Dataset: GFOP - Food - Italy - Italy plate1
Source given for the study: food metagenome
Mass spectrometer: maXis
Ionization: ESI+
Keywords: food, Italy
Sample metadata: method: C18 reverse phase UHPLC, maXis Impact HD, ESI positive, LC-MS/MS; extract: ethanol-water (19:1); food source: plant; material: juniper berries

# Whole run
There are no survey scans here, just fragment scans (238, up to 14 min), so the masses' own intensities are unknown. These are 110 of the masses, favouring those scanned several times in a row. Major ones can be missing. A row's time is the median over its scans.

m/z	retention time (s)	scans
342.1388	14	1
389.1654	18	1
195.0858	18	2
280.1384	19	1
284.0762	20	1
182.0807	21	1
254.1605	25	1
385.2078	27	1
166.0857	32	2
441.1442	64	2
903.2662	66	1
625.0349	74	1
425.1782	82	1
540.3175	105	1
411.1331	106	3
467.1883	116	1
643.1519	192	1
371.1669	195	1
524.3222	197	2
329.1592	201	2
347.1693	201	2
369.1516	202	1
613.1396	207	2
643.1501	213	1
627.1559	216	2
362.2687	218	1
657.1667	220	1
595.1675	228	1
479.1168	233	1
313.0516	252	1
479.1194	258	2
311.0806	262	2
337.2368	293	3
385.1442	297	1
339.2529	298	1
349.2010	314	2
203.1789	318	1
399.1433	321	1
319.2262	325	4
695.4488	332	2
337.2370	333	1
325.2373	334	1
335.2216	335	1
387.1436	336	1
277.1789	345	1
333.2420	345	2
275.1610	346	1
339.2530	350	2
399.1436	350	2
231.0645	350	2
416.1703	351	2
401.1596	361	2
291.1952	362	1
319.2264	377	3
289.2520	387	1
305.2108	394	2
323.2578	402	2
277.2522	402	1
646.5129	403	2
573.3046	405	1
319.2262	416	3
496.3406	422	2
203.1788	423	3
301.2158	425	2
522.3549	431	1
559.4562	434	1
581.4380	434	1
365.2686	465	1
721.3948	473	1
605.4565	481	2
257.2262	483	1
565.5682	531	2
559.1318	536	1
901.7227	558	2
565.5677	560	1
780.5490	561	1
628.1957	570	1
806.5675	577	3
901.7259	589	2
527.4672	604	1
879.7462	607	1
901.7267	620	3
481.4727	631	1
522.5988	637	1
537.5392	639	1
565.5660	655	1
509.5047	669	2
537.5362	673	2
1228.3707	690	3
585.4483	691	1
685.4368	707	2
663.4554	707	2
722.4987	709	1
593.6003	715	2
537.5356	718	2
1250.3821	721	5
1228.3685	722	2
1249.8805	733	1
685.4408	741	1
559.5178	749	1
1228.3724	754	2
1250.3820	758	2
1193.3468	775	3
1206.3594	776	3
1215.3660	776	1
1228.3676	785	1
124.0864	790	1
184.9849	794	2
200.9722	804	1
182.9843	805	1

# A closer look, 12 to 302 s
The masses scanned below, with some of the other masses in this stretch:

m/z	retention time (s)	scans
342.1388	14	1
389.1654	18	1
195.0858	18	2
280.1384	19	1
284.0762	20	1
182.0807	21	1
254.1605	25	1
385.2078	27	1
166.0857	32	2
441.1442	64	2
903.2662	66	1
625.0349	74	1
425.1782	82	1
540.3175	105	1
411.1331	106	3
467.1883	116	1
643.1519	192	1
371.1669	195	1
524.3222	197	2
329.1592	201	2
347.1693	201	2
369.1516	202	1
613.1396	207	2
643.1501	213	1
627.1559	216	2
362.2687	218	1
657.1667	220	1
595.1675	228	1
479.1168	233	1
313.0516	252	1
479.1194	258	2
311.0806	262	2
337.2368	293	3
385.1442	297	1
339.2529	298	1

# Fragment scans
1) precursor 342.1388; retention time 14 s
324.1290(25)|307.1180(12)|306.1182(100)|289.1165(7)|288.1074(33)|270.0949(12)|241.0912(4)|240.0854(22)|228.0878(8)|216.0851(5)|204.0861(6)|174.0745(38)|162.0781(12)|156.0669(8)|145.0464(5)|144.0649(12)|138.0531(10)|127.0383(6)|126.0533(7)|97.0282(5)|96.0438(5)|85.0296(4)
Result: Likely formula C12H23NO10 ([M+H]+, ion C12H24NO10+). (p = 0.96).
Fragment ions:
324.1290 C12H22NO9+ (H2O lost)
306.1182 C12H20NO8+ (2 H2O lost)
288.1074 C12H18NO7+ (3 H2O lost)
270.0949 C12H16NO6+
240.0854 C11H14NO5+
216.0851 C9H14NO5+
204.0861 C8H14NO5+ (C4H10O5 lost)
174.0745 C7H12NO4+ (C5H12O6 lost)
144.0649 C6H10NO3+ (C6H14O7 lost)
127.0383 C6H7O3+
97.0282 C5H5O2+
96.0438 C5H6NO+

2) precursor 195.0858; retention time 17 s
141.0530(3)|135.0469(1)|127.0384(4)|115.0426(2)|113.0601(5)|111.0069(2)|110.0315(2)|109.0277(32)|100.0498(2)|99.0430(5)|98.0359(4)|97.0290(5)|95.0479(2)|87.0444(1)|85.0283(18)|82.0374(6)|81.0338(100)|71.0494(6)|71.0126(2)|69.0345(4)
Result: Tentative: Quebrachitol (C7H14O6, [M+H]+), COC1C(O)C(O)C(O)C(O)C1O, or a close isomer.
Fragment ions:
127.0384 C6H7O3+
113.0601 C6H9O2+
109.0277 C6H5O2+
99.0430 C5H7O2+
85.0283 C4H5O2+
81.0338 C5H5O+
71.0494 C4H7O+ (C3H8O5 lost)

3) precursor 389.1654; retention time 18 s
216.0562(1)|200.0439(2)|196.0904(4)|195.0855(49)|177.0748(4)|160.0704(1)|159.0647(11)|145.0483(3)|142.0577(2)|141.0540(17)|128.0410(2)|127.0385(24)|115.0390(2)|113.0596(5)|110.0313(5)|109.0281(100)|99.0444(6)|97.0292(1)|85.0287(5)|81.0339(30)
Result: Elutes with scan 2, and the two masses fit one molecule, C7H14O6, as [M+H]+ there and [2M+H]+ here. The ion is then C14H29O12+.
Fragment ions:
195.0855 C7H15O6+ (C7H14O6 lost)
177.0748 C7H13O5+
159.0647 C7H11O4+
141.0540 C7H9O3+
127.0385 C6H7O3+
113.0596 C6H9O2+
109.0281 C6H5O2+
99.0444 C5H7O2+
85.0287 C4H5O2+
81.0339 C5H5O+

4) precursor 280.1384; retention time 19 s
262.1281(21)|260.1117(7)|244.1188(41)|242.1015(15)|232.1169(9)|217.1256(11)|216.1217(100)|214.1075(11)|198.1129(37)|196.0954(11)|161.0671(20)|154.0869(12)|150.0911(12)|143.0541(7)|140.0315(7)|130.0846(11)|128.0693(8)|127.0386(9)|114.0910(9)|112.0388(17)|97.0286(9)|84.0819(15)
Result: Likely formula C11H21NO7 ([M+H]+, ion C11H22NO7+). (p = 0.96).
Fragment ions:
262.1281 C11H20NO6+ (H2O lost)
232.1169 C10H18NO5+ (CH4O2 lost)
216.1217 C10H18NO4+ (CH2O2 + H2O lost)
214.1075 C10H16NO4+
198.1129 C10H16NO3+
196.0954 C10H14NO3+
150.0911 C9H12NO+
128.0693 C6H10NO2+ (C5H12O5 lost)
127.0386 C6H7O3+
114.0910 C6H12NO+ (C5H10O6 lost)
112.0388 C5H6NO2+
97.0286 C5H5O2+
Candidates for C11H21NO7 [M+H]+, with the chance of each:
CC(C)C(NCC(=O)C(O)C(O)C(O)CO)C(=O)O, p=22%
N-(1-Deoxy-1-fructosyl)valine, CC(C)C(NCC1(O)OC(CO)C(O)C1O)C(=O)O, p=20%
N-(1-deoxy-fructopyranos-1-yl)-valine betaine, CC(C)C(NCC1(O)OCC(O)C(O)C1O)C(=O)O, p=19%
CC(C)C(NC(C=O)C(O)C(O)C(O)CO)C(=O)O, p=8%
not listed, p=31%

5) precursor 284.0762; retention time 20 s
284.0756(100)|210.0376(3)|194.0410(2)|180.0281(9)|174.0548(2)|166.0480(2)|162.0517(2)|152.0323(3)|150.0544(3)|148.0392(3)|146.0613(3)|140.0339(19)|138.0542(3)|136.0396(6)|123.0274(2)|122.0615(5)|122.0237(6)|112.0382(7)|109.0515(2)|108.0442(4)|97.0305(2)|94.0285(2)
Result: Ion formula probably C12H14NO7+. (p = 0.80).
Fragment ions:
284.0756 C12H14NO7+ (precursor)
180.0281 C8H6NO4+ (C4H8O3 lost)
174.0548 C10H8NO2+ (C2H6O5 lost)
150.0544 C8H8NO2+ (C4H6O5 lost)
148.0392 C8H6NO2+ (C4H8O5 lost)
140.0339 C6H6NO3+ (C6H8O4 lost)
138.0542 C7H8NO2+ (C5H6O5 lost)
136.0396 C7H6NO2+ (C5H8O5 lost)
122.0237 C6H4NO2+ (C6H10O5 lost)
112.0382 C5H6NO2+ (C7H8O5 lost)
109.0515 C6H7NO+•
108.0442 C6H6NO+ (C6H8O6 lost)
94.0285 C5H4NO+ (C7H10O6 lost)

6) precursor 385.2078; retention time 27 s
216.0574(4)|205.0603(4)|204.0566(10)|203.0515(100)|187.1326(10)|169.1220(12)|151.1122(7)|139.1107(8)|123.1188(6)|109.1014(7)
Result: Small ions: 169.1220 C10H17O2+, 151.1122 C10H15O+, 109.1014 C8H13+. No confident formula. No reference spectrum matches.

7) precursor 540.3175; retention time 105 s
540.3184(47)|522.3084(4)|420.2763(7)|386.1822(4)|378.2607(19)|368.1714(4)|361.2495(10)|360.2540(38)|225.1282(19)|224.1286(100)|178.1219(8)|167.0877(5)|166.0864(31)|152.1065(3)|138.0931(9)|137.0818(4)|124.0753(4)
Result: Mass differences fit C6H12O6 to 360.2540. Small ions: 166.0864 C9H12NO2+. No confident formula. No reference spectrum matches.

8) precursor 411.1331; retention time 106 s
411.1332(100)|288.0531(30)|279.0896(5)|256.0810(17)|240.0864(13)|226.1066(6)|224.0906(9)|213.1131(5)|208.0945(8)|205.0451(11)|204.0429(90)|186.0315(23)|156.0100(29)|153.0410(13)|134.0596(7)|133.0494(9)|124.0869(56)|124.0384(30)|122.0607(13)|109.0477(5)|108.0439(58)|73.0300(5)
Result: Likely formula C17H22N4O6S ([M+H]+, ion C17H23N4O6S+). (p = 0.91).
Fragment ions:
411.1332 C17H23N4O6S+ (precursor)
288.0531 C11H14NO6S+ (C6H9N3 lost)
279.0896 C12H15N4O2S+ (C5H8O4 lost)
256.0810 C11H14NO6+ (C6H9N3S lost)
240.0864 C11H14NO5+ (C6H9N3OS lost)
226.1066 C11H16NO4+ (C6H7N3O2S lost)
224.0906 C11H14NO4+ (C6H9N3O2S lost)
213.1131 C12H13N4+ (C5H10O6S lost)
186.0315 C6H8N3O2S+
156.0100 C6H6NO2S+
153.0410 C5H5N4O2+
134.0596 C8H8NO+
133.0494 C5H9O4+
124.0869 C6H10N3+
124.0384 C6H6NO2+
108.0439 C6H6NO+
Candidates for C17H22N4O6S [M+H]+, with the chance of each:
Cc1cc(C)nc(NS(=O)(=O)c2ccc(NC3OCC(O)C(O)C3O)cc2)n1 (in silico), p=16%
Cc1cc(C)nc(NS(=O)(=O)c2ccc(NC3OC(CO)C(O)C3O)cc2)n1 (in silico), p=4%
not listed, p=80%

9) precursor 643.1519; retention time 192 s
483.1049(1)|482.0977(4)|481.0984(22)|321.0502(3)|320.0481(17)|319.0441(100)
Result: C27H30O18, [M+H]+: O=c1c(OC2OC(CO)C(O)C(O)C2O)c(-c2cc(O)c(O)c(OC3OC(CO)C(O)C(O)C3O)c2)oc2cc(O)cc(O)c12 or an isomer (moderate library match).
Fragment ions:
481.0984 C21H21O13+ (C6H10O5 lost)
319.0441 C15H11O8+

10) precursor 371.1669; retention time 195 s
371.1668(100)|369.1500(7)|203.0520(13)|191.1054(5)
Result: Likely formula C16H28O8 ([M+Na]+, ion C16H28NaO8+). (p = 0.99).
Fragment ions:
371.1668 C16H28NaO8+ (precursor)
203.0520 C6H12NaO6+ (C10H16O2 lost)
191.1054 C12H15O2+
Candidates for C16H28O8 [M+Na]+, with the chance of each:
2,4,7-Thujanetriol 4-glucoside, CC1(OC2OC(CO)C(O)C(O)C2O)CC(O)C2(C(C)(C)O)CC12, p=12%
CC(C)=C1CCC(C)(O)C(O)C1OC1OC(CO)C(O)C(O)C1O, p=5%
not listed, p=83%

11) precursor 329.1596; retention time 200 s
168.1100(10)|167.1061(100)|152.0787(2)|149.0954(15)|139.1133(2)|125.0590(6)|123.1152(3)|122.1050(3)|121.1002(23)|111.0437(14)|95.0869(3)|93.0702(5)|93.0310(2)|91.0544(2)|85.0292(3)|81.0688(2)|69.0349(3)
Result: Ion formula C16H25O7+; adduct and structure open. (p = 0.97).
Fragment ions:
167.1061 C10H15O2+ (C6H10O5 lost)
149.0954 C10H13O+ (C6H12O6 lost)
125.0590 C7H9O2+
121.1002 C9H13+
111.0437 C6H7O2+
93.0702 C7H9+

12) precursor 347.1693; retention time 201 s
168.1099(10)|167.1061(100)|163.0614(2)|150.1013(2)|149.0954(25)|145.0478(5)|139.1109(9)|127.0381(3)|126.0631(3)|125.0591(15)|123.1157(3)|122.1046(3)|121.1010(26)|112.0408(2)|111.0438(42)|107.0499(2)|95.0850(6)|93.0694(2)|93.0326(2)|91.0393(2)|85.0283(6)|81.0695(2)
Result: Likely formula C16H26O8 ([M+H]+, ion C16H27O8+). (p = 0.80).
Fragment ions:
167.1061 C10H15O2+ (C6H12O6 lost)
149.0954 C10H13O+ (C6H14O7 lost)
139.1109 C9H15O+
125.0591 C7H9O2+
121.1010 C9H13+
111.0438 C6H7O2+
95.0850 C7H11+
85.0283 C4H5O2+

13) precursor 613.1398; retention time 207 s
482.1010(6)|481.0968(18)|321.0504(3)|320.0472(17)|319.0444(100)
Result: Tentatively O=c1c(OC2OC(COC3OCC(O)C(O)C3O)C(O)C(O)C2O)c(-c2cc(O)c(O)c(O)c2)oc2cc(O)cc(O)c12 or a related isomer (C26H28O17, [M+H]+). (p = 0.51). Likely class: Flavonoids.
Fragment ions:
481.0968 C21H21O13+ (C5H8O4 lost)
319.0444 C15H11O8+

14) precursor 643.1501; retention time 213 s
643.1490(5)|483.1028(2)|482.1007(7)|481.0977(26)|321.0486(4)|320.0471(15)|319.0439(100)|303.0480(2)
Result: Level 3: C27H30O18 | [M+H]+ | O=c1c(OC2OC(CO)C(O)C(O)C2O)c(-c2cc(O)c(O)c(OC3OC(CO)C(O)C(O)C3O)c2)oc2cc(O)cc(O)c12 or isomer.
Fragment ions:
643.1490 C27H31O18+ (precursor)
481.0977 C21H21O13+ (C6H10O5 lost)
319.0439 C15H11O8+

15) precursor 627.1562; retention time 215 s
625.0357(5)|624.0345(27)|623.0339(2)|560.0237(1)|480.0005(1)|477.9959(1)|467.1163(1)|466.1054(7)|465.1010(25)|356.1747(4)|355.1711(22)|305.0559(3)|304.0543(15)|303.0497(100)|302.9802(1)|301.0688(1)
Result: Ion formula C27H31O17+; adduct and structure open. (p = 0.99).
Fragment ions:
465.1010 C21H21O12+ (C6H10O5 lost)
303.0497 C15H11O7+
Candidates, with the chance of each:
Delphinidin 3,5-diglucoside, OCC1OC(Oc2cc3c(OC4OC(CO)C(O)C(O)C4O)cc(O)cc3[o+]c2-c2cc(O)c(O)c(O)c2)C(O)C(O)C1O as [M]+, p=11%
q-Gal-glu, O=c1c(OC2OC(CO)C(O)C(O)C2O)c(-c2ccc(O)c(O)c2)oc2cc(OC3OC(CO)C(O)C(O)C3O)cc(O)c12 as [M+H]+, p=8%
not listed, p=81%

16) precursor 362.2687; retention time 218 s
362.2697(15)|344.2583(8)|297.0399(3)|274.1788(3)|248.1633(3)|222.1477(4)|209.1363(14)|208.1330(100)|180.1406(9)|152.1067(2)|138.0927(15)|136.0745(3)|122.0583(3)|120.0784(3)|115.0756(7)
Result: Ion formula C22H36NO3+; adduct and structure open. (p = 0.99).
Fragment ions:
362.2697 C22H36NO3+ (precursor)
344.2583 C22H34NO2+ (H2O lost)
222.1477 C13H20NO2+ (C9H16O lost)
208.1330 C12H18NO2+ (C10H18O lost)
115.0756 C6H11O2+

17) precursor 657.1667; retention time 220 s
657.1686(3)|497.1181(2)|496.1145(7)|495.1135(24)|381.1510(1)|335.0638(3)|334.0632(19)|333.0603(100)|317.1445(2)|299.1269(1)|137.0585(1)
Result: Tentatively COc1c(OC2OC(CO)C(O)C(O)C2O)cc2oc(-c3ccc(O)c(O)c3)c(OC3OC(CO)C(O)C(O)C3O)c(=O)c2c1O or a related isomer (C28H32O18, [M+H]+). (p = 0.53).
Fragment ions:
657.1686 C28H33O18+ (precursor)
495.1135 C22H23O13+ (C6H10O5 lost)
333.0603 C16H13O8+

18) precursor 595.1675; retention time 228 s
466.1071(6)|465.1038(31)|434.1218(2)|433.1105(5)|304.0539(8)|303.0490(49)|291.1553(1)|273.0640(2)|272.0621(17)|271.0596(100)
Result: Ion formula C27H31O15+; adduct and structure open. (p = 1.00).
Fragment ions:
465.1038 C21H21O12+ (C6H10O3 lost)
433.1105 C21H21O10+ (C6H10O5 lost)
303.0490 C15H11O7+
271.0596 C15H11O5+
Candidates for C27H31O15 [M]+, with the chance of each:
Pelargonidin-3,5-di-beta-D-glucoside, OCC1OC(Oc2cc3c(OC4OC(CO)C(O)C(O)C4O)cc(O)cc3[o+]c2-c2ccc(O)cc2)C(O)C(O)C1O, p=10%
not listed, p=90%

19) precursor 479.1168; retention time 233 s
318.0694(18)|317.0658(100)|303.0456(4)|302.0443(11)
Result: Ion formula C22H23O12+; adduct and structure open. (p = 1.00).
Fragment ions:
317.0658 C16H13O7+ (C6H10O5 lost)

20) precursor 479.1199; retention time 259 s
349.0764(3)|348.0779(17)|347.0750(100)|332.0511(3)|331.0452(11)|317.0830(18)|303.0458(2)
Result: Ion formula C22H23O12+; adduct and structure open. (p = 0.99).
Fragment ions:
347.0750 C17H15O8+ (C5H8O4 lost)
331.0452 C16H11O8+ (C6H12O4 lost)

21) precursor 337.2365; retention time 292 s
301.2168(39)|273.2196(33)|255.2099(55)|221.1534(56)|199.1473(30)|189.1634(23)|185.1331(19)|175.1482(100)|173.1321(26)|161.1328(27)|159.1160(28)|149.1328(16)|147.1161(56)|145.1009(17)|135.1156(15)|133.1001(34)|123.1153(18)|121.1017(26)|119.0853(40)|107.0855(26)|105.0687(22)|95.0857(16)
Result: Likely formula C20H32O4 ([M+H]+, ion C20H33O4+). (p = 0.88).
Fragment ions:
301.2168 C20H29O2+ (2 H2O lost)
273.2196 C19H29O+ (CH2O2 + H2O lost)
255.2099 C19H27+
221.1534 C14H21O2+ (C6H12O2 lost)
189.1634 C14H21+ (C6H12O4 lost)
175.1482 C13H19+ (C7H14O4 lost)
173.1321 C13H17+ (C7H16O4 lost)
161.1328 C12H17+ (C8H16O4 lost)
159.1160 C12H15+ (C8H18O4 lost)
149.1328 C11H17+ (C9H16O4 lost)
147.1161 C11H15+ (C9H18O4 lost)
145.1009 C11H13+ (C9H20O4 lost)
135.1156 C10H15+
133.1001 C10H13+
121.1017 C9H13+
119.0853 C9H11+
107.0855 C8H11+
105.0687 C8H9+
95.0857 C7H11+

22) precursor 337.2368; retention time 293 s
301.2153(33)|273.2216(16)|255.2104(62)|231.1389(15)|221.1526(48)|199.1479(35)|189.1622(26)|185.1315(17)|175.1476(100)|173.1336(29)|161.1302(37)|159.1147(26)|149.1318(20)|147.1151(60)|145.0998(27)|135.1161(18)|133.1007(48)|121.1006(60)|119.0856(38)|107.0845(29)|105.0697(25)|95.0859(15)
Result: Likely formula C20H32O4 ([M+H]+, ion C20H33O4+). (p = 0.87).
Fragment ions:
301.2153 C20H29O2+ (2 H2O lost)
273.2216 C19H29O+ (CH2O2 + H2O lost)
255.2104 C19H27+
221.1526 C14H21O2+ (C6H12O2 lost)
189.1622 C14H21+ (C6H12O4 lost)
185.1315 C14H17+
175.1476 C13H19+ (C7H14O4 lost)
149.1318 C11H17+ (C9H16O4 lost)
145.0998 C11H13+ (C9H20O4 lost)
135.1161 C10H15+
133.1007 C10H13+
121.1006 C9H13+
119.0856 C9H11+
107.0845 C8H11+
105.0697 C8H9+
95.0859 C7H11+

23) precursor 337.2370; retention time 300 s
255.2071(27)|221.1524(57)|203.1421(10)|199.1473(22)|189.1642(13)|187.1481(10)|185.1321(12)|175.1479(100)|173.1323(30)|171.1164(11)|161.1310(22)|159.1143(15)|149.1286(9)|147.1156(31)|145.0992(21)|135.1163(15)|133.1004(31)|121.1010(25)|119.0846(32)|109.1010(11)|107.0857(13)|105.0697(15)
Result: Likely formula C20H32O4 ([M+H]+, ion C20H33O4+). (p = 0.87).
Fragment ions:
221.1524 C14H21O2+ (C6H12O2 lost)
203.1421 C14H19O+ (C6H14O3 lost)
189.1642 C14H21+ (C6H12O4 lost)
187.1481 C14H19+ (C6H14O4 lost)
185.1321 C14H17+
175.1479 C13H19+ (C7H14O4 lost)
173.1323 C13H17+ (C7H16O4 lost)
171.1164 C13H15+
161.1310 C12H17+ (C8H16O4 lost)
147.1156 C11H15+ (C9H18O4 lost)
135.1163 C10H15+
133.1004 C10H13+
121.1010 C9H13+
119.0846 C9H11+
109.1010 C8H13+
107.0857 C8H11+
105.0697 C8H9+

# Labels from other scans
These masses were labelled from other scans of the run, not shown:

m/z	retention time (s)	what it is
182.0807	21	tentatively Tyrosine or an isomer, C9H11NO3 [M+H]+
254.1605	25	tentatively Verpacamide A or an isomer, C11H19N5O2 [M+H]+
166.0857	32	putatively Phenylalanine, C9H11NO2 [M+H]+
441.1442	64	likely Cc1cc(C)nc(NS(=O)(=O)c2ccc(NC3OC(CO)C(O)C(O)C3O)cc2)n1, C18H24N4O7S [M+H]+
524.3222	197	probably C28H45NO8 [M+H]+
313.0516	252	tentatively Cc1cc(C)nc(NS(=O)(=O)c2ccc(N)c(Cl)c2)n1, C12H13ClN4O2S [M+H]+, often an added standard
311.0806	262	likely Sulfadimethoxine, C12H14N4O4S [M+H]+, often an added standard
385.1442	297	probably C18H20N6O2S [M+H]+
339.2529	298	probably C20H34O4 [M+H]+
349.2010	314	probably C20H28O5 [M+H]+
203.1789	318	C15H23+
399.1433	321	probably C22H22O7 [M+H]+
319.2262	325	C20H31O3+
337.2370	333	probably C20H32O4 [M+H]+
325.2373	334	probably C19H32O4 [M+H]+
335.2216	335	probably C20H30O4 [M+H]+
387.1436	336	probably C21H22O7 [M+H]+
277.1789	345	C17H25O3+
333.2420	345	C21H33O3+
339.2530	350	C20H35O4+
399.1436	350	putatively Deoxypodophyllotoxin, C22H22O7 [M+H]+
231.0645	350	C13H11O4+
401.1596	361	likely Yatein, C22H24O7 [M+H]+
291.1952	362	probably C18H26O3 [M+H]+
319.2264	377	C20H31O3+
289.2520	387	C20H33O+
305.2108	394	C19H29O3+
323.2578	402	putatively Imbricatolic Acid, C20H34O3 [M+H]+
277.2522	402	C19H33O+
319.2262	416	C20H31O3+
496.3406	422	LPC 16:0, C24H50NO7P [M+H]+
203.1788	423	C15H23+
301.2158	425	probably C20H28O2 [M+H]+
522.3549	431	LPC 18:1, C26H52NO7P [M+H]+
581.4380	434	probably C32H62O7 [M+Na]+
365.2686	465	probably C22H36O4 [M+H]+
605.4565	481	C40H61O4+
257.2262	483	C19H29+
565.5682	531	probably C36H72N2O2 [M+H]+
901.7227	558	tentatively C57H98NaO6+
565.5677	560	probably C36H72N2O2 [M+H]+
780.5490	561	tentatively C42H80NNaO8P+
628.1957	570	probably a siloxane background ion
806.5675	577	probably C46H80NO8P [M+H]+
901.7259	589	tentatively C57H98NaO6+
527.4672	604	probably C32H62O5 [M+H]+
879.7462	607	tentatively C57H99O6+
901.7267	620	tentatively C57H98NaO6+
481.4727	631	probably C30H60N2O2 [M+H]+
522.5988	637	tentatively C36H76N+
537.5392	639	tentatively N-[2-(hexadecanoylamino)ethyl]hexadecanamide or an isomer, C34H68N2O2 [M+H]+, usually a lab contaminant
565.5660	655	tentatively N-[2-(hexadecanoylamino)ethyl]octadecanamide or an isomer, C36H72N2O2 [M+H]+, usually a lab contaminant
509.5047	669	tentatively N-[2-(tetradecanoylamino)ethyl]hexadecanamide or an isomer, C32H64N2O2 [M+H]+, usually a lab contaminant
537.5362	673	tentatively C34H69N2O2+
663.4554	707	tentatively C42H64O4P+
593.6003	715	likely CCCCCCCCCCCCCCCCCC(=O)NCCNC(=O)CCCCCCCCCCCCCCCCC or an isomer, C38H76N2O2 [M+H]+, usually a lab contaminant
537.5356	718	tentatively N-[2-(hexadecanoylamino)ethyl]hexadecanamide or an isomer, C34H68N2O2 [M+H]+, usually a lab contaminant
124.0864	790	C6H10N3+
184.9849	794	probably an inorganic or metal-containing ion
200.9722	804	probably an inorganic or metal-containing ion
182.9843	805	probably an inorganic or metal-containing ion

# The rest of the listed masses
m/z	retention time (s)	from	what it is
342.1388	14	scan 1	probably C12H23NO10 [M+H]+
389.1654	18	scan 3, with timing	probably [2M+H]+ of the molecule that gives 195.0858 (tentatively Quebrachitol or an isomer)
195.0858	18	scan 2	tentatively Quebrachitol or an isomer, C7H14O6 [M+H]+
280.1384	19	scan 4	probably C11H21NO7 [M+H]+
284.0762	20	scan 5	tentatively C12H14NO7+
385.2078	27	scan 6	not assigned
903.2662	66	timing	probably [2M+Na]+ of the molecule that gives 441.1442 (C18H24N4O7S)
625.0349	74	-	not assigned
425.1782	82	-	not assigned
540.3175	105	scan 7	not assigned
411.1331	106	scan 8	probably C17H22N4O6S [M+H]+
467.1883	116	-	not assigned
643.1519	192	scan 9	tentatively O=c1c(OC2OC(CO)C(O)C(O)C2O)c(-c2cc(O)c(O)c(OC3OC(CO)C(O)C(O)C3O)c2)oc2cc(O)cc(O)c12 or an isomer, C27H30O18 [M+H]+
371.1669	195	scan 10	probably C16H28O8 [M+Na]+
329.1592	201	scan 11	C16H25O7+
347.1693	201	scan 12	probably C16H26O8 [M+H]+
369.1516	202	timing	probably [M+Na]+ of the molecule that gives 347.1693 (C16H26O8)
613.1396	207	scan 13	tentatively O=c1c(OC2OC(COC3OCC(O)C(O)C3O)C(O)C(O)C2O)c(-c2cc(O)c(O)c(O)c2)oc2cc(O)cc(O)c12 or an isomer, C26H28O17 [M+H]+
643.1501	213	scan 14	tentatively O=c1c(OC2OC(CO)C(O)C(O)C2O)c(-c2cc(O)c(O)c(OC3OC(CO)C(O)C(O)C3O)c2)oc2cc(O)cc(O)c12 or an isomer, C27H30O18 [M+H]+
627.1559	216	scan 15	C27H31O17+
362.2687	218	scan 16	C22H36NO3+
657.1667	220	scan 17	tentatively COc1c(OC2OC(CO)C(O)C(O)C2O)cc2oc(-c3ccc(O)c(O)c3)c(OC3OC(CO)C(O)C(O)C3O)c(=O)c2c1O or an isomer, C28H32O18 [M+H]+
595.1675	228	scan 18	C27H31O15+
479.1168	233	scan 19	C22H23O12+
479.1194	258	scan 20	C22H23O12+
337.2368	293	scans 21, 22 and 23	probably C20H32O4 [M+H]+
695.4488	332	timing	probably [2M+Na]+ of the molecule that gives 337.2370 (C20H32O4)
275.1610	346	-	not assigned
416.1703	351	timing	probably [M+NH4]+ of the molecule that gives 399.1436 (putatively Deoxypodophyllotoxin)
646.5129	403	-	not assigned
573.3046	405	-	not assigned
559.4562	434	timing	probably [M+H]+ of the molecule that gives 581.4380 (C32H62O7)
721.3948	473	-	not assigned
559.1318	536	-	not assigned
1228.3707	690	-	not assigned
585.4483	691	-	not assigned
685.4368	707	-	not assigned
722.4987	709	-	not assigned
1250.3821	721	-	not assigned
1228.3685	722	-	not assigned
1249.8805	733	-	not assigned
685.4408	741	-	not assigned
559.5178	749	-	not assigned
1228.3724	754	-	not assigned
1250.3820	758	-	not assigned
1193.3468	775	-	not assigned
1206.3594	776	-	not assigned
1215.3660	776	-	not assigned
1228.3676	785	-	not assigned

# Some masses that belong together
- At 18 s, 2 masses probably come from one molecule, tentatively Quebrachitol or an isomer (C7H14O6): 195.0858 [M+H]+ and 389.1654 [2M+H]+.
- At 64 s, 2 masses probably come from one molecule, likely Cc1cc(C)nc(NS(=O)(=O)c2ccc(NC3OC(CO)C(O)C(O)C3O)cc2)n1 (C18H24N4O7S): 441.1442 [M+H]+ and 903.2662 [2M+Na]+.
- At 201 s, 2 masses probably come from one molecule, C16H26O8: 347.1693 [M+H]+ and 369.1516 [M+Na]+.
- At 333 s, 2 masses probably come from one molecule, C20H32O4: 337.2370 [M+H]+ and 695.4488 [2M+Na]+.
- At 350 s, 2 masses probably come from one molecule, putatively Deoxypodophyllotoxin (C22H22O7): 399.1436 [M+H]+ and 416.1703 [M+NH4]+.
- At 434 s, 2 masses probably come from one molecule, C32H62O7: 581.4380 [M+Na]+ and 559.4562 [M+H]+.